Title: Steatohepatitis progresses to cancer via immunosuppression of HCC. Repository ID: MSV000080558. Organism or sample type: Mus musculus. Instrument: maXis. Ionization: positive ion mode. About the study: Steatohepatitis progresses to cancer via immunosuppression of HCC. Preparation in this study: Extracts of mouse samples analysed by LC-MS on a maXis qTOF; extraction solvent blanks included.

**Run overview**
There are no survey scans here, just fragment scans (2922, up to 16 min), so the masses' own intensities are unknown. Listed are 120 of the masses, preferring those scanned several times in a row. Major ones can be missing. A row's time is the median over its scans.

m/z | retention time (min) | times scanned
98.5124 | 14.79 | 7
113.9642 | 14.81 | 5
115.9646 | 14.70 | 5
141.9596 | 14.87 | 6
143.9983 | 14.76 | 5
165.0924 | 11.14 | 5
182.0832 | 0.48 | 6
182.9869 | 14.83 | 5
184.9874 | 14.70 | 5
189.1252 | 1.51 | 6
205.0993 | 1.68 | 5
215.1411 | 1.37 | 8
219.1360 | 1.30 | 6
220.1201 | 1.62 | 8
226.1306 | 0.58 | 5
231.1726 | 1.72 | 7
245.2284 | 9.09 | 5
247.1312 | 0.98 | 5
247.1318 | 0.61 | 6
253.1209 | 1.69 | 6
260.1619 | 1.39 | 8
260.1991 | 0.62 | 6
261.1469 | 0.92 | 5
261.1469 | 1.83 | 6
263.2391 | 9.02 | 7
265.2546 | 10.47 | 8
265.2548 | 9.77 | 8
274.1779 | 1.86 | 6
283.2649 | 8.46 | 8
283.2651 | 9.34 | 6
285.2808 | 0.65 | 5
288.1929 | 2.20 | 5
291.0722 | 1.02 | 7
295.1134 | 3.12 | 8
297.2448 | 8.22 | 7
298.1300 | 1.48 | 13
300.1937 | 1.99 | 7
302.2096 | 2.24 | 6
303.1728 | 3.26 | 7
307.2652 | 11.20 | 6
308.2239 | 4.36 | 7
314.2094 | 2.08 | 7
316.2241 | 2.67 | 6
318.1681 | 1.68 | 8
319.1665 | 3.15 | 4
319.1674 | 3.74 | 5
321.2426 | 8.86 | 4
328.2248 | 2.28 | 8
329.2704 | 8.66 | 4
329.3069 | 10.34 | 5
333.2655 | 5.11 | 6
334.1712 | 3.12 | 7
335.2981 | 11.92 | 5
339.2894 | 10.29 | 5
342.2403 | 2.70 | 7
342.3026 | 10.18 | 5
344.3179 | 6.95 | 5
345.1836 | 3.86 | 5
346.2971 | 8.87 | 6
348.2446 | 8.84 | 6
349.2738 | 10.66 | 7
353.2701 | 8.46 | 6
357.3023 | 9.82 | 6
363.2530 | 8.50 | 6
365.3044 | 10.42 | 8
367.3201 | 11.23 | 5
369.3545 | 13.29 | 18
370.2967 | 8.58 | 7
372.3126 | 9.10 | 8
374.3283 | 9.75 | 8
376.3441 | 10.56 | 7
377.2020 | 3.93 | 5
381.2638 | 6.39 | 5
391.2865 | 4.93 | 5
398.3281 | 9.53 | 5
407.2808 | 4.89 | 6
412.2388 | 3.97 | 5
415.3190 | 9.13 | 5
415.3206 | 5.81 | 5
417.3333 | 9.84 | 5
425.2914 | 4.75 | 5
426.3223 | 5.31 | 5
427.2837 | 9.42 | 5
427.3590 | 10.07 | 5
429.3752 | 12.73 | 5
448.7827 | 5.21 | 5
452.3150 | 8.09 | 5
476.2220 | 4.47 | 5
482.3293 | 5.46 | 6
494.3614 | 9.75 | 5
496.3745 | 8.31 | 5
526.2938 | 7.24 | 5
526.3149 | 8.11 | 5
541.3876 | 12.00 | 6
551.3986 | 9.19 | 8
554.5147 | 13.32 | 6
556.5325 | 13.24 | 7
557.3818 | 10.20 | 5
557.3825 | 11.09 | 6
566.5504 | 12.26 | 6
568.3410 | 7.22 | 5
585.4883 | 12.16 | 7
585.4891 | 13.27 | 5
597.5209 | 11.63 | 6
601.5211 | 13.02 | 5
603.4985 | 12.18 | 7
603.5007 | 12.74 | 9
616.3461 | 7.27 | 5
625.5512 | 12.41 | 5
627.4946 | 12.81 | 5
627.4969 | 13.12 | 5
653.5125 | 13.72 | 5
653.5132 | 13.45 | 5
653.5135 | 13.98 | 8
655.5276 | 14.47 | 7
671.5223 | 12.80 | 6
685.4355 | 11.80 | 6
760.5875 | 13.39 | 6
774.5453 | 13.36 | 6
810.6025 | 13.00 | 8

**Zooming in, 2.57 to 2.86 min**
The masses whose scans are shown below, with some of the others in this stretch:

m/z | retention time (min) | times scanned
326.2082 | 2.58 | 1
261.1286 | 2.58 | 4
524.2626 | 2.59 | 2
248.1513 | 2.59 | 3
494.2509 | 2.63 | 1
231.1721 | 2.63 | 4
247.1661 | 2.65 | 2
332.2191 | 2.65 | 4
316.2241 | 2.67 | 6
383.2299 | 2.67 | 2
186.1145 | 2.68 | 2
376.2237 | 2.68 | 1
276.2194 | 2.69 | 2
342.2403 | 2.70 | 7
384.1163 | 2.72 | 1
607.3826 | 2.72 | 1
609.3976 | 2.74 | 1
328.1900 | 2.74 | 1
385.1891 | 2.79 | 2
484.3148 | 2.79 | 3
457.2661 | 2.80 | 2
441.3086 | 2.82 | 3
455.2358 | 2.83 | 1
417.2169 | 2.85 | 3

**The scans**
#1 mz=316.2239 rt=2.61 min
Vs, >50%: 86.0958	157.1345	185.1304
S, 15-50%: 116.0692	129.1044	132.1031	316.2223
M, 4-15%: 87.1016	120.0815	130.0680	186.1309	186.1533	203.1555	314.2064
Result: Likely formula C15H29N3O4 ([M+H]+, ion C15H30N3O4+).
Peak formulas, by exact mass: 316.2223 C15H30N3O4+ precursor; 203.1555 C13H19N2+; 185.1304 C9H17N2O2+ (C6H13NO2 lost); 157.1345 C8H17N2O+ (C7H13NO3 lost); 132.1031 C6H14NO2+ (C9H16N2O2 lost); 120.0815 C8H10N+; 86.0958 C5H12N+

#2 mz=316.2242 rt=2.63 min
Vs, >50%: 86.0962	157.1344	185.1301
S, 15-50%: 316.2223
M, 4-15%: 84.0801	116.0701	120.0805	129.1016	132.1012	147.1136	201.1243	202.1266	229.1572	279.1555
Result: Likely formula C15H29N3O4 ([M+H]+, ion C15H30N3O4+).
Peak formulas, by exact mass: 316.2223 C15H30N3O4+ precursor; 229.1572 C11H21N2O3+ (C4H9NO lost); 201.1243 C9H17N2O3+ (C6H13NO lost); 185.1301 C9H17N2O2+ (C6H13NO2 lost); 157.1344 C8H17N2O+ (C7H13NO3 lost); 147.1136 C6H15N2O2+ (C9H15NO2 lost); 132.1012 C6H14NO2+ (C9H16N2O2 lost); 129.1016 C6H13N2O+ (C9H17NO3 lost); 120.0805 C8H10N+; 116.0701 C5H10NO2+; 86.0962 C5H12N+; 84.0801 C5H10N+

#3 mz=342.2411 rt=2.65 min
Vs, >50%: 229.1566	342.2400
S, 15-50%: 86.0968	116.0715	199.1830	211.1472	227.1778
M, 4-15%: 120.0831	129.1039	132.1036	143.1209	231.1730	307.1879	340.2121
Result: Likely diprotin A, CCC(C)C(N)C(=O)N1CCCC1C(=O)NC(C(=O)O)C(C)CC or a close isomer (C17H31N3O4, [M+H]+). Class: Carboxylic acids and derivatives.
Candidates for C17H31N3O4 [M+H]+, with the chance of each: diprotin A, CCC(C)C(N)C(=O)N1CCCC1C(=O)NC(C(=O)O)C(C)CC, p=0.31; Leu-Pro-Ile, CCC(C)C(NC(=O)C1CCCN1C(=O)C(N)CC(C)C)C(=O)O, p=0.06; Ile-Pro-Leu, CCC(C)C(N)C(=O)N1CCCC1C(=O)NC(CC(C)C)C(=O)O, p=0.04; Leu-Pro-Leu, CC(C)CC(N)C(=O)N1CCCC1C(=O)NC(CC(C)C)C(=O)O, p=0.03; none of these, p=0.56
Peak formulas, by exact mass: 342.2400 C17H32N3O4+ precursor; 231.1730 C11H23N2O3+ (C6H9NO lost); 229.1566 C11H21N2O3+ (C6H11NO lost); 227.1778 C12H23N2O2+ (C5H9NO2 lost); 199.1830 C11H23N2O+ (C6H9NO3 lost); 132.1036 C6H14NO2+; 129.1039 C6H13N2O+; 116.0715 C5H10NO2+; 86.0968 C5H12N+

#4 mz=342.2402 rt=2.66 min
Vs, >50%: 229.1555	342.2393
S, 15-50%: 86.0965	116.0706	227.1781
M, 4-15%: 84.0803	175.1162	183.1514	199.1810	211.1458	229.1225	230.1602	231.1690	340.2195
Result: Likely diprotin A, CCC(C)C(N)C(=O)N1CCCC1C(=O)NC(C(=O)O)C(C)CC or a close isomer (C17H31N3O4, [M+H]+). Class: Carboxylic acids and derivatives.
Candidates for C17H31N3O4 [M+H]+, with the chance of each: diprotin A, CCC(C)C(N)C(=O)N1CCCC1C(=O)NC(C(=O)O)C(C)CC, p=0.30; Leu-Pro-Ile, CCC(C)C(NC(=O)C1CCCN1C(=O)C(N)CC(C)C)C(=O)O, p=0.06; Ile-Pro-Leu, CCC(C)C(N)C(=O)N1CCCC1C(=O)NC(CC(C)C)C(=O)O, p=0.04; Leu-Pro-Leu, CC(C)CC(N)C(=O)N1CCCC1C(=O)NC(CC(C)C)C(=O)O, p=0.03; none of these, p=0.57
Peak formulas, by exact mass: 342.2393 C17H32N3O4+ precursor; 229.1555 C11H21N2O3+ (C6H11NO lost); 227.1781 C12H23N2O2+ (C5H9NO2 lost); 211.1458 C11H19N2O2+ (C6H13NO2 lost); 199.1810 C11H23N2O+ (C6H9NO3 lost); 183.1514 C10H19N2O+ (C7H13NO3 lost); 116.0706 C5H10NO2+; 86.0965 C5H12N+; 84.0803 C5H10N+

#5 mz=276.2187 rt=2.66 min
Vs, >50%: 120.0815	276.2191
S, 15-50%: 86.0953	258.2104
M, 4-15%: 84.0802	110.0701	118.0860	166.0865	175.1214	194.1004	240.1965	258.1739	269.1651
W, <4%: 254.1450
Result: Tentative composition C14H30NO4+. This ion alone may not settle the call.
Peak formulas, by exact mass: 276.2191 C14H30NO4+ precursor; 240.1965 C14H26NO2+ (2 H2O lost); 120.0815 C8H10N+; 118.0860 C5H12NO2+ (C9H18O2 lost); 84.0802 C5H10N+ (C9H20O4 lost)

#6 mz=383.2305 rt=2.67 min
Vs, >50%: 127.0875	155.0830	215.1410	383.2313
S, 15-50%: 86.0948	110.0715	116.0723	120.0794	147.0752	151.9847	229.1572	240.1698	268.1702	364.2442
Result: Likely formula C18H30N4O5 ([M+H]+, ion C18H31N4O5+).
Peak formulas, by exact mass: 383.2313 C18H31N4O5+ precursor; 240.1698 C12H22N3O2+ (C6H9NO3 lost); 229.1572 C11H21N2O3+ (C7H10N2O2 lost); 215.1410 C10H19N2O3+ (C8H12N2O2 lost); 155.0830 C7H11N2O2+; 127.0875 C6H11N2O+; 116.0723 C5H10NO2+; 110.0715 C5H8N3+

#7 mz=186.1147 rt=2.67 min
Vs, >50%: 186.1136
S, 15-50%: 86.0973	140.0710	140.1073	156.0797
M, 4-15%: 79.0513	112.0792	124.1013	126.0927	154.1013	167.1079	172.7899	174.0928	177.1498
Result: The ion is C9H16NO3+. A better scan would help confirm this.

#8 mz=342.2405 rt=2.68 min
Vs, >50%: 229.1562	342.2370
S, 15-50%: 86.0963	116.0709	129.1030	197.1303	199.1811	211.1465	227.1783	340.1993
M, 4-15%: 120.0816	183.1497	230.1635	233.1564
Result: Likely diprotin A, CCC(C)C(N)C(=O)N1CCCC1C(=O)NC(C(=O)O)C(C)CC or a close isomer (C17H31N3O4, [M+H]+). Class: Carboxylic acids and derivatives.
Candidates for C17H31N3O4 [M+H]+, with the chance of each: diprotin A, CCC(C)C(N)C(=O)N1CCCC1C(=O)NC(C(=O)O)C(C)CC, p=0.30; Leu-Pro-Ile, CCC(C)C(NC(=O)C1CCCN1C(=O)C(N)CC(C)C)C(=O)O, p=0.06; Ile-Pro-Leu, CCC(C)C(N)C(=O)N1CCCC1C(=O)NC(CC(C)C)C(=O)O, p=0.04; Leu-Pro-Leu, CC(C)CC(N)C(=O)N1CCCC1C(=O)NC(CC(C)C)C(=O)O, p=0.03; none of these, p=0.57
Peak formulas, by exact mass: 342.2370 C17H32N3O4+ precursor; 233.1564 C15H21O2+; 229.1562 C11H21N2O3+ (C6H11NO lost); 227.1783 C12H23N2O2+ (C5H9NO2 lost); 211.1465 C11H19N2O2+ (C6H13NO2 lost); 199.1811 C11H23N2O+ (C6H9NO3 lost); 197.1303 C10H17N2O2+ (C7H15NO2 lost); 183.1497 C10H19N2O+ (C7H13NO3 lost); 129.1030 C6H13N2O+; 120.0816 C8H10N+; 116.0709 C5H10NO2+; 86.0963 C5H12N+

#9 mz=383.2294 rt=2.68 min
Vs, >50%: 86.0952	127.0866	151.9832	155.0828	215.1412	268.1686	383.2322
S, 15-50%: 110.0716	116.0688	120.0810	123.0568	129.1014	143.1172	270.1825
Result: Likely formula C18H30N4O5 ([M+H]+, ion C18H31N4O5+).
Peak formulas, by exact mass: 383.2322 C18H31N4O5+ precursor; 270.1825 C13H24N3O3+ (C5H7NO2 lost); 215.1412 C10H19N2O3+ (C8H12N2O2 lost); 155.0828 C7H11N2O2+; 143.1172 C7H15N2O+; 129.1014 C6H13N2O+; 127.0866 C6H11N2O+; 123.0568 C6H7N2O+; 120.0810 C8H10N+; 110.0716 C5H8N3+

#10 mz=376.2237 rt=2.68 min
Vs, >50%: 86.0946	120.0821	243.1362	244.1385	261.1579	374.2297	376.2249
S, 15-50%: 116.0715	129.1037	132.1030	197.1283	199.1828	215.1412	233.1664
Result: Likely formula C20H29N3O4 ([M+H]+, ion C20H30N3O4+). A better scan would help confirm this.
Peak formulas, by exact mass: 376.2249 C20H30N3O4+ precursor; 243.1362 C11H19N2O4+ (C9H11N lost); 233.1664 C14H21N2O+ (C6H9NO3 lost); 215.1412 C10H19N2O3+ (C10H11NO lost); 199.1828 C11H23N2O+ (C9H7NO3 lost); 197.1283 C10H17N2O2+ (C10H13NO2 lost); 132.1030 C6H14NO2+; 129.1037 C6H13N2O+; 120.0821 C8H10N+; 116.0715 C5H10NO2+

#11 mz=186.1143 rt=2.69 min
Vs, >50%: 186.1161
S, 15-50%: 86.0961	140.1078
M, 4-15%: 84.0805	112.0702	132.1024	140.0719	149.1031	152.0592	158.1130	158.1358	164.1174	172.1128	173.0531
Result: Precursor loses CH2O2 to 140.1078, C2H6O to 140.0719. Small ions: 172.1128 C12H14N+. Formula candidates: C9H16NO3+, score 0.49. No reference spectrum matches.

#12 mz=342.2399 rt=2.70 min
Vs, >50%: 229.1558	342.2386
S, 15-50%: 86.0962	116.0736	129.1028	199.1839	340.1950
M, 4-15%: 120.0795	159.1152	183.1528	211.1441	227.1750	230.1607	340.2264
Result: Likely formula C17H31N3O4 ([M+H]+, ion C17H32N3O4+).
Candidates for C17H31N3O4 [M+H]+, with the chance of each: diprotin A, CCC(C)C(N)C(=O)N1CCCC1C(=O)NC(C(=O)O)C(C)CC, p=0.20; Leu-Ile-Pro, CCC(C)C(NC(=O)C(N)CC(C)C)C(=O)N1CCCC1C(=O)O, p=0.08; Ile-Ile-Pro, CCC(C)C(N)C(=O)NC(C(=O)N1CCCC1C(=O)O)C(C)CC, p=0.07; Ile-Leu-Pro, CCC(C)C(N)C(=O)NC(CC(C)C)C(=O)N1CCCC1C(=O)O, p=0.05; Leu-Pro-Ile, CCC(C)C(NC(=O)C1CCCN1C(=O)C(N)CC(C)C)C(=O)O, p=0.05; none of these, p=0.55
Peak formulas, by exact mass: 342.2386 C17H32N3O4+ precursor; 229.1558 C11H21N2O3+ (C6H11NO lost); 227.1750 C12H23N2O2+ (C5H9NO2 lost); 211.1441 C11H19N2O2+ (C6H13NO2 lost); 129.1028 C6H13N2O+; 86.0962 C5H12N+

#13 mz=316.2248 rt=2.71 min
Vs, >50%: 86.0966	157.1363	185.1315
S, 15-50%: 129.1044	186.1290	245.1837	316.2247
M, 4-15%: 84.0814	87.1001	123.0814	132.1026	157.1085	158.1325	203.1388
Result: Tentative composition C15H30N3O4+. A better scan would help confirm this.

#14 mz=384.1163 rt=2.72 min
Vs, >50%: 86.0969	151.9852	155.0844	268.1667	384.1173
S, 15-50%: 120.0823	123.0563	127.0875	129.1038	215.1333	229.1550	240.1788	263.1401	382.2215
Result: Small ions: 129.1038 C6H13N2O+, 120.0823 C8H10N+, 86.0969 C5H12N+. Often a marker: 120.0823 (phenylalanine immonium), 86.0969 (leucine or isoleucine immonium); isomers are possible. Formula candidates: C16H23N3O4PS+, score 0.30. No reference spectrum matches.

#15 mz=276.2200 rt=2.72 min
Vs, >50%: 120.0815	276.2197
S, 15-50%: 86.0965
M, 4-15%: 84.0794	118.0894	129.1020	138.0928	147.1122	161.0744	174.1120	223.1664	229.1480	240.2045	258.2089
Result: Tentative composition C14H30NO4+. This ion alone may not settle the call.
Peak formulas, by exact mass: 276.2197 C14H30NO4+ precursor; 258.2089 C14H28NO3+ (H2O lost); 174.1120 C8H16NO3+ (C6H14O lost); 138.0928 C8H12NO+; 120.0815 C8H10N+; 86.0965 C5H12N+ (C9H18O4 lost)

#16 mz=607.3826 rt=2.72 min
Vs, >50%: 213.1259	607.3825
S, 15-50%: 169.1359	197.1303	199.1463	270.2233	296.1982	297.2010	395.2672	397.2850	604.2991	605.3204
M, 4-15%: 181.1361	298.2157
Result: Tentative composition C30H51N6O7+.
Candidates for C30H50N6O7 [M+H]+, with the chance of each: CC(C)C(NC(=O)C1CCCN1)C(=O)NC(C(=O)NC(C(=O)N1CCCC1C(=O)N1CCCC1C(=O)O)C(C)C)C(C)C, p=0.35; none of these, p=0.65
Peak formulas, by exact mass: 607.3825 C30H51N6O7+ precursor; 395.2672 C20H35N4O4+; 296.1982 C15H26N3O3+; 270.2233 C19H28N+; 213.1259 C10H17N2O3+; 199.1463 C10H19N2O2+; 197.1303 C10H17N2O2+

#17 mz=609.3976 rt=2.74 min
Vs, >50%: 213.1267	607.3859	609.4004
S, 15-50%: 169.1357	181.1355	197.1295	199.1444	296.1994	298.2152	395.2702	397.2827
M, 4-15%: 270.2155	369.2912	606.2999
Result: Likely formula C30H52N6O7 ([M+H]+, ion C30H53N6O7+).
Peak formulas, by exact mass: 609.4004 C30H53N6O7+ precursor; 397.2827 C20H37N4O4+; 395.2702 C20H35N4O4+; 369.2912 C24H37N2O+; 296.1994 C15H26N3O3+; 199.1444 C10H19N2O2+; 197.1295 C10H17N2O2+; 181.1355 C10H17N2O+; 169.1357 C9H17N2O+

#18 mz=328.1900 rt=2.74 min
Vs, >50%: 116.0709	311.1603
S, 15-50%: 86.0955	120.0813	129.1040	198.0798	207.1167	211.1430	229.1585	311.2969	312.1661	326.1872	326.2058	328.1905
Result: Tentative composition C15H26N3O5+. This spectrum alone may not be enough to confirm it.
Peak formulas, by exact mass: 328.1905 C15H26N3O5+ precursor; 311.1603 C15H23N2O5+ (NH3 lost); 129.1040 C6H13N2O+ (C9H13NO4 lost); 120.0813 C8H10N+; 116.0709 C5H10NO2+; 86.0955 C5H12N+

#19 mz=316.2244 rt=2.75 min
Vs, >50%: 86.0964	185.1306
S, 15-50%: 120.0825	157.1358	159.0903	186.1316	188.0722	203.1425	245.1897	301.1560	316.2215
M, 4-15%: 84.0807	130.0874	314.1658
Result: Tentative composition C15H30N3O4+.
Candidates for C15H29N3O4 [M+H]+, with the chance of each: Leu-Ala-Leu, CC(C)CC(N)C(=O)NC(C)C(=O)NC(CC(C)C)C(=O)O, p=0.21; Ile-Ala-Leu, CCC(C)C(N)C(=O)NC(C)C(=O)NC(CC(C)C)C(=O)O, p=0.05; Ala-Ile-Leu, CCC(C)C(NC(=O)C(C)N)C(=O)NC(CC(C)C)C(=O)O, p=0.05; Ala-Leu-Leu, CC(C)CC(NC(=O)C(CC(C)C)NC(=O)C(C)N)C(=O)O, p=0.04; Ala-Leu-Ile, CCC(C)C(NC(=O)C(CC(C)C)NC(=O)C(C)N)C(=O)O, p=0.04; none of these, p=0.61
Peak formulas, by exact mass: 316.2215 C15H30N3O4+ precursor; 185.1306 C9H17N2O2+ (C6H13NO2 lost); 130.0874 C6H12NO2+ (C9H18N2O2 lost); 120.0825 C8H10N+; 86.0964 C5H12N+; 84.0807 C5H10N+

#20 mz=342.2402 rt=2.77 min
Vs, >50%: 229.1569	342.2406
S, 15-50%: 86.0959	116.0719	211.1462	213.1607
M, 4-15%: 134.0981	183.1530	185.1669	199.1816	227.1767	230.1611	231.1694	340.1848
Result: Tentatively diprotin A, CCC(C)C(N)C(=O)N1CCCC1C(=O)NC(C(=O)O)C(C)CC or a related isomer (C17H31N3O4, [M+H]+). Class: Carboxylic acids and derivatives.
Candidates for C17H31N3O4 [M+H]+, with the chance of each: diprotin A, CCC(C)C(N)C(=O)N1CCCC1C(=O)NC(C(=O)O)C(C)CC, p=0.15; none of these, p=0.85
Peak formulas, by exact mass: 342.2406 C17H32N3O4+ precursor; 231.1694 C11H23N2O3+ (C6H9NO lost); 229.1569 C11H21N2O3+ (C6H11NO lost); 227.1767 C12H23N2O2+ (C5H9NO2 lost); 213.1607 C11H21N2O2+ (C6H11NO2 lost); 211.1462 C11H19N2O2+ (C6H13NO2 lost); 199.1816 C11H23N2O+ (C6H9NO3 lost); 185.1669 C10H21N2O+ (C7H11NO3 lost); 134.0981 C9H12N+; 116.0719 C5H10NO2+; 86.0959 C5H12N+

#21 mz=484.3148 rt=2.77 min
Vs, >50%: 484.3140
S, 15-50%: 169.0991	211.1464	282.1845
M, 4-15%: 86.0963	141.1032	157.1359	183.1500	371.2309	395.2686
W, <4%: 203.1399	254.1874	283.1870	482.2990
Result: Likely formula C23H41N5O6 ([M+H]+, ion C23H42N5O6+). Class: Polypeptides.
Peak formulas, by exact mass: 484.3140 C23H42N5O6+ precursor; 395.2686 C20H35N4O4+ (C3H7NO2 lost); 371.2309 C17H31N4O5+ (C6H11NO lost); 254.1874 C13H24N3O2+; 211.1464 C11H19N2O2+; 203.1399 C9H19N2O3+; 183.1500 C10H19N2O+; 169.0991 C8H13N2O2+; 141.1032 C7H13N2O+; 86.0963 C5H12N+

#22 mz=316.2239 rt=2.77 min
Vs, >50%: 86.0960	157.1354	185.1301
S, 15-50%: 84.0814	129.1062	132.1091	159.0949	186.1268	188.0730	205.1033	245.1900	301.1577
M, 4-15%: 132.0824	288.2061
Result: Likely formula C15H29N3O4 ([M+H]+, ion C15H30N3O4+).
Peak formulas, by exact mass: 185.1301 C9H17N2O2+ (C6H13NO2 lost); 157.1354 C8H17N2O+ (C7H13NO3 lost); 132.0824 C9H10N+; 86.0960 C5H12N+; 84.0814 C5H10N+

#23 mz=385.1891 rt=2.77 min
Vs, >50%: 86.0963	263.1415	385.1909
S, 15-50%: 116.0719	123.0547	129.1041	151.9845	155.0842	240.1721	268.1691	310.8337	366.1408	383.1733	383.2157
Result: Small ions: 129.1041 C6H13N2O+, 116.0719 C5H10NO2+, 86.0963 C5H12N+. Often a marker: 86.0963 (leucine or isoleucine immonium); isomers are possible. No formula scored well. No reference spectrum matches.

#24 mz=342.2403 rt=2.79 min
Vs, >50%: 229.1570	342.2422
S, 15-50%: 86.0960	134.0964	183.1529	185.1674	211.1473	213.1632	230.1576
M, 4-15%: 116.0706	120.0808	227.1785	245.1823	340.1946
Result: Tentatively diprotin A, CCC(C)C(N)C(=O)N1CCCC1C(=O)NC(C(=O)O)C(C)CC or a related isomer (C17H31N3O4, [M+H]+). Class: Carboxylic acids and derivatives.
Candidates for C17H31N3O4 [M+H]+, with the chance of each: diprotin A, CCC(C)C(N)C(=O)N1CCCC1C(=O)NC(C(=O)O)C(C)CC, p=0.15; none of these, p=0.85
Peak formulas, by exact mass: 342.2422 C17H32N3O4+ precursor; 229.1570 C11H21N2O3+ (C6H11NO lost); 213.1632 C16H21+; 211.1473 C16H19+; 134.0964 C9H12N+; 120.0808 C8H10N+; 116.0706 C5H10NO2+; 86.0960 C5H12N+

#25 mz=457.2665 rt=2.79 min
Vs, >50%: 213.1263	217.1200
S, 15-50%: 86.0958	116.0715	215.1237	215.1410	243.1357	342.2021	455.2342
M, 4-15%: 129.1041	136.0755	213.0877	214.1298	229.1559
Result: Tentative composition C21H37N4O7+. A better scan would help confirm this.
Peak formulas, by exact mass: 342.2021 C16H28N3O5+ (C5H9NO2 lost); 243.1357 C11H19N2O4+; 229.1559 C11H21N2O3+; 217.1200 C9H17N2O4+; 215.1410 C10H19N2O3+; 213.0877 C9H13N2O4+; 136.0755 C8H10NO+; 129.1041 C6H13N2O+; 116.0715 C5H10NO2+; 86.0958 C5H12N+

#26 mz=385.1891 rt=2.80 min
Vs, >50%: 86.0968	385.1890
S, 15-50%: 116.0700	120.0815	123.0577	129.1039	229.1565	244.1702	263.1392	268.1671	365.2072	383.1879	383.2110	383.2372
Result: Precursor loses C2H8NO4P to 244.1702. Small ions: 129.1039 C6H13N2O+, 120.0815 C8H10N+, 116.0700 C5H10NO2+, 86.0968 C5H12N+. Often a marker: 120.0815 (phenylalanine immonium), 86.0968 (leucine or isoleucine immonium); isomers are possible. No formula scored well. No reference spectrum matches.

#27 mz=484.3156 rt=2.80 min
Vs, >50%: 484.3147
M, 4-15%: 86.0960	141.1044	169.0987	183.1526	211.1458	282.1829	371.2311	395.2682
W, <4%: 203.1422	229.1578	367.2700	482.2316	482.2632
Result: Tentative composition C23H42N5O6+.
Candidates for C23H41N5O6 [M+H]+, with the chance of each: CCC(C)C(NC(=O)C(C)NC(=O)C1CCCN1)C(=O)NC(C(=O)NC(C)C(=O)O)C(C)CC (in silico), p=0.06; CC(C)CC(N)C(=O)N1CCCC1C(=O)NC(C)C(=O)NC(CC(C)C)C(=O)NC(C)C(=O)O (in silico), p=0.04; CCC(C)C(N)C(=O)N1CCCC1C(=O)NC(C)C(=O)NC(CC(C)C)C(=O)NC(C)C(=O)O (in silico), p=0.03; none of these, p=0.87
Peak formulas, by exact mass: 484.3147 C23H42N5O6+ precursor; 395.2682 C20H35N4O4+ (C3H7NO2 lost); 371.2311 C17H31N4O5+ (C6H11NO lost); 367.2700 C19H35N4O3+ (C4H7NO3 lost); 282.1829 C14H24N3O3+; 211.1458 C11H19N2O2+; 169.0987 C8H13N2O2+; 86.0960 C5H12N+

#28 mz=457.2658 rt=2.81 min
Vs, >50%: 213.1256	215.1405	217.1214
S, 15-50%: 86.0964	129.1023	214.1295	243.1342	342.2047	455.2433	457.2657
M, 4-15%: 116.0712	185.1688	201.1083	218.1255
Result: Tentative composition C21H37N4O7+. A better scan would help confirm this.
Peak formulas, by exact mass: 457.2657 C21H37N4O7+ precursor; 342.2047 C16H28N3O5+ (C5H9NO2 lost); 243.1342 C11H19N2O4+; 215.1405 C10H19N2O3+; 213.1256 C10H17N2O3+; 129.1023 C6H13N2O+; 116.0712 C5H10NO2+; 86.0964 C5H12N+

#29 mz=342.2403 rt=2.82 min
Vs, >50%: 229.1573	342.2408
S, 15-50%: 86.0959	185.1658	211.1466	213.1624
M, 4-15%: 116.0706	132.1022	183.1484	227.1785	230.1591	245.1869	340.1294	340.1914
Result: Tentatively diprotin A, CCC(C)C(N)C(=O)N1CCCC1C(=O)NC(C(=O)O)C(C)CC or a related isomer (C17H31N3O4, [M+H]+). Class: Carboxylic acids and derivatives.
Candidates for C17H31N3O4 [M+H]+, with the chance of each: diprotin A, CCC(C)C(N)C(=O)N1CCCC1C(=O)NC(C(=O)O)C(C)CC, p=0.15; none of these, p=0.85
Peak formulas, by exact mass: 342.2408 C17H32N3O4+ precursor; 245.1869 C12H25N2O3+ (C5H7NO lost); 229.1573 C11H21N2O3+ (C6H11NO lost); 213.1624 C11H21N2O2+ (C6H11NO2 lost); 211.1466 C11H19N2O2+ (C6H13NO2 lost); 185.1658 C10H21N2O+ (C7H11NO3 lost); 183.1484 C10H19N2O+ (C7H13NO3 lost); 132.1022 C6H14NO2+; 116.0706 C5H10NO2+; 86.0959 C5H12N+

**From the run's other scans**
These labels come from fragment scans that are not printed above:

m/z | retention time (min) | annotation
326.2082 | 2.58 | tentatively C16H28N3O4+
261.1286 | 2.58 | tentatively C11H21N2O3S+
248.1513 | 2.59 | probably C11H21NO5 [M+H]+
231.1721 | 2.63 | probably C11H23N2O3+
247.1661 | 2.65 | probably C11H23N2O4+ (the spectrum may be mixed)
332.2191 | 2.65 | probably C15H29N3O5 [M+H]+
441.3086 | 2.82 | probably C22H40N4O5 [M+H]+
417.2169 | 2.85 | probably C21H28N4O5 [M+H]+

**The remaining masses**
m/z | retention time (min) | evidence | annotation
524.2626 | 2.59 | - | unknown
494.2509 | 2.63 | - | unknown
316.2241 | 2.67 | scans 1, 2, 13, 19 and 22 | probably C15H29N3O4 [M+H]+
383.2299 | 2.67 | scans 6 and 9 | probably C18H30N4O5 [M+H]+
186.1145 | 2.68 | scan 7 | probably C9H16NO3+
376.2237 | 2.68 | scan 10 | probably C20H29N3O4 [M+H]+
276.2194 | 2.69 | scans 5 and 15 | tentatively C14H30NO4+
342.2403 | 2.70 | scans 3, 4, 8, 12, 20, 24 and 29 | likely diprotin A or an isomer, C17H31N3O4 [M+H]+
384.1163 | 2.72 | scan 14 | unknown
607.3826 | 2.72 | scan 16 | tentatively C30H51N6O7+
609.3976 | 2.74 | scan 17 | probably C30H52N6O7 [M+H]+
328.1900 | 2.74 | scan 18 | tentatively C15H26N3O5+
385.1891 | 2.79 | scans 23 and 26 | unknown
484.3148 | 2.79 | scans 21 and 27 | probably C23H41N5O6 [M+H]+
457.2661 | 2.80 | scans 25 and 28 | tentatively C21H37N4O7+
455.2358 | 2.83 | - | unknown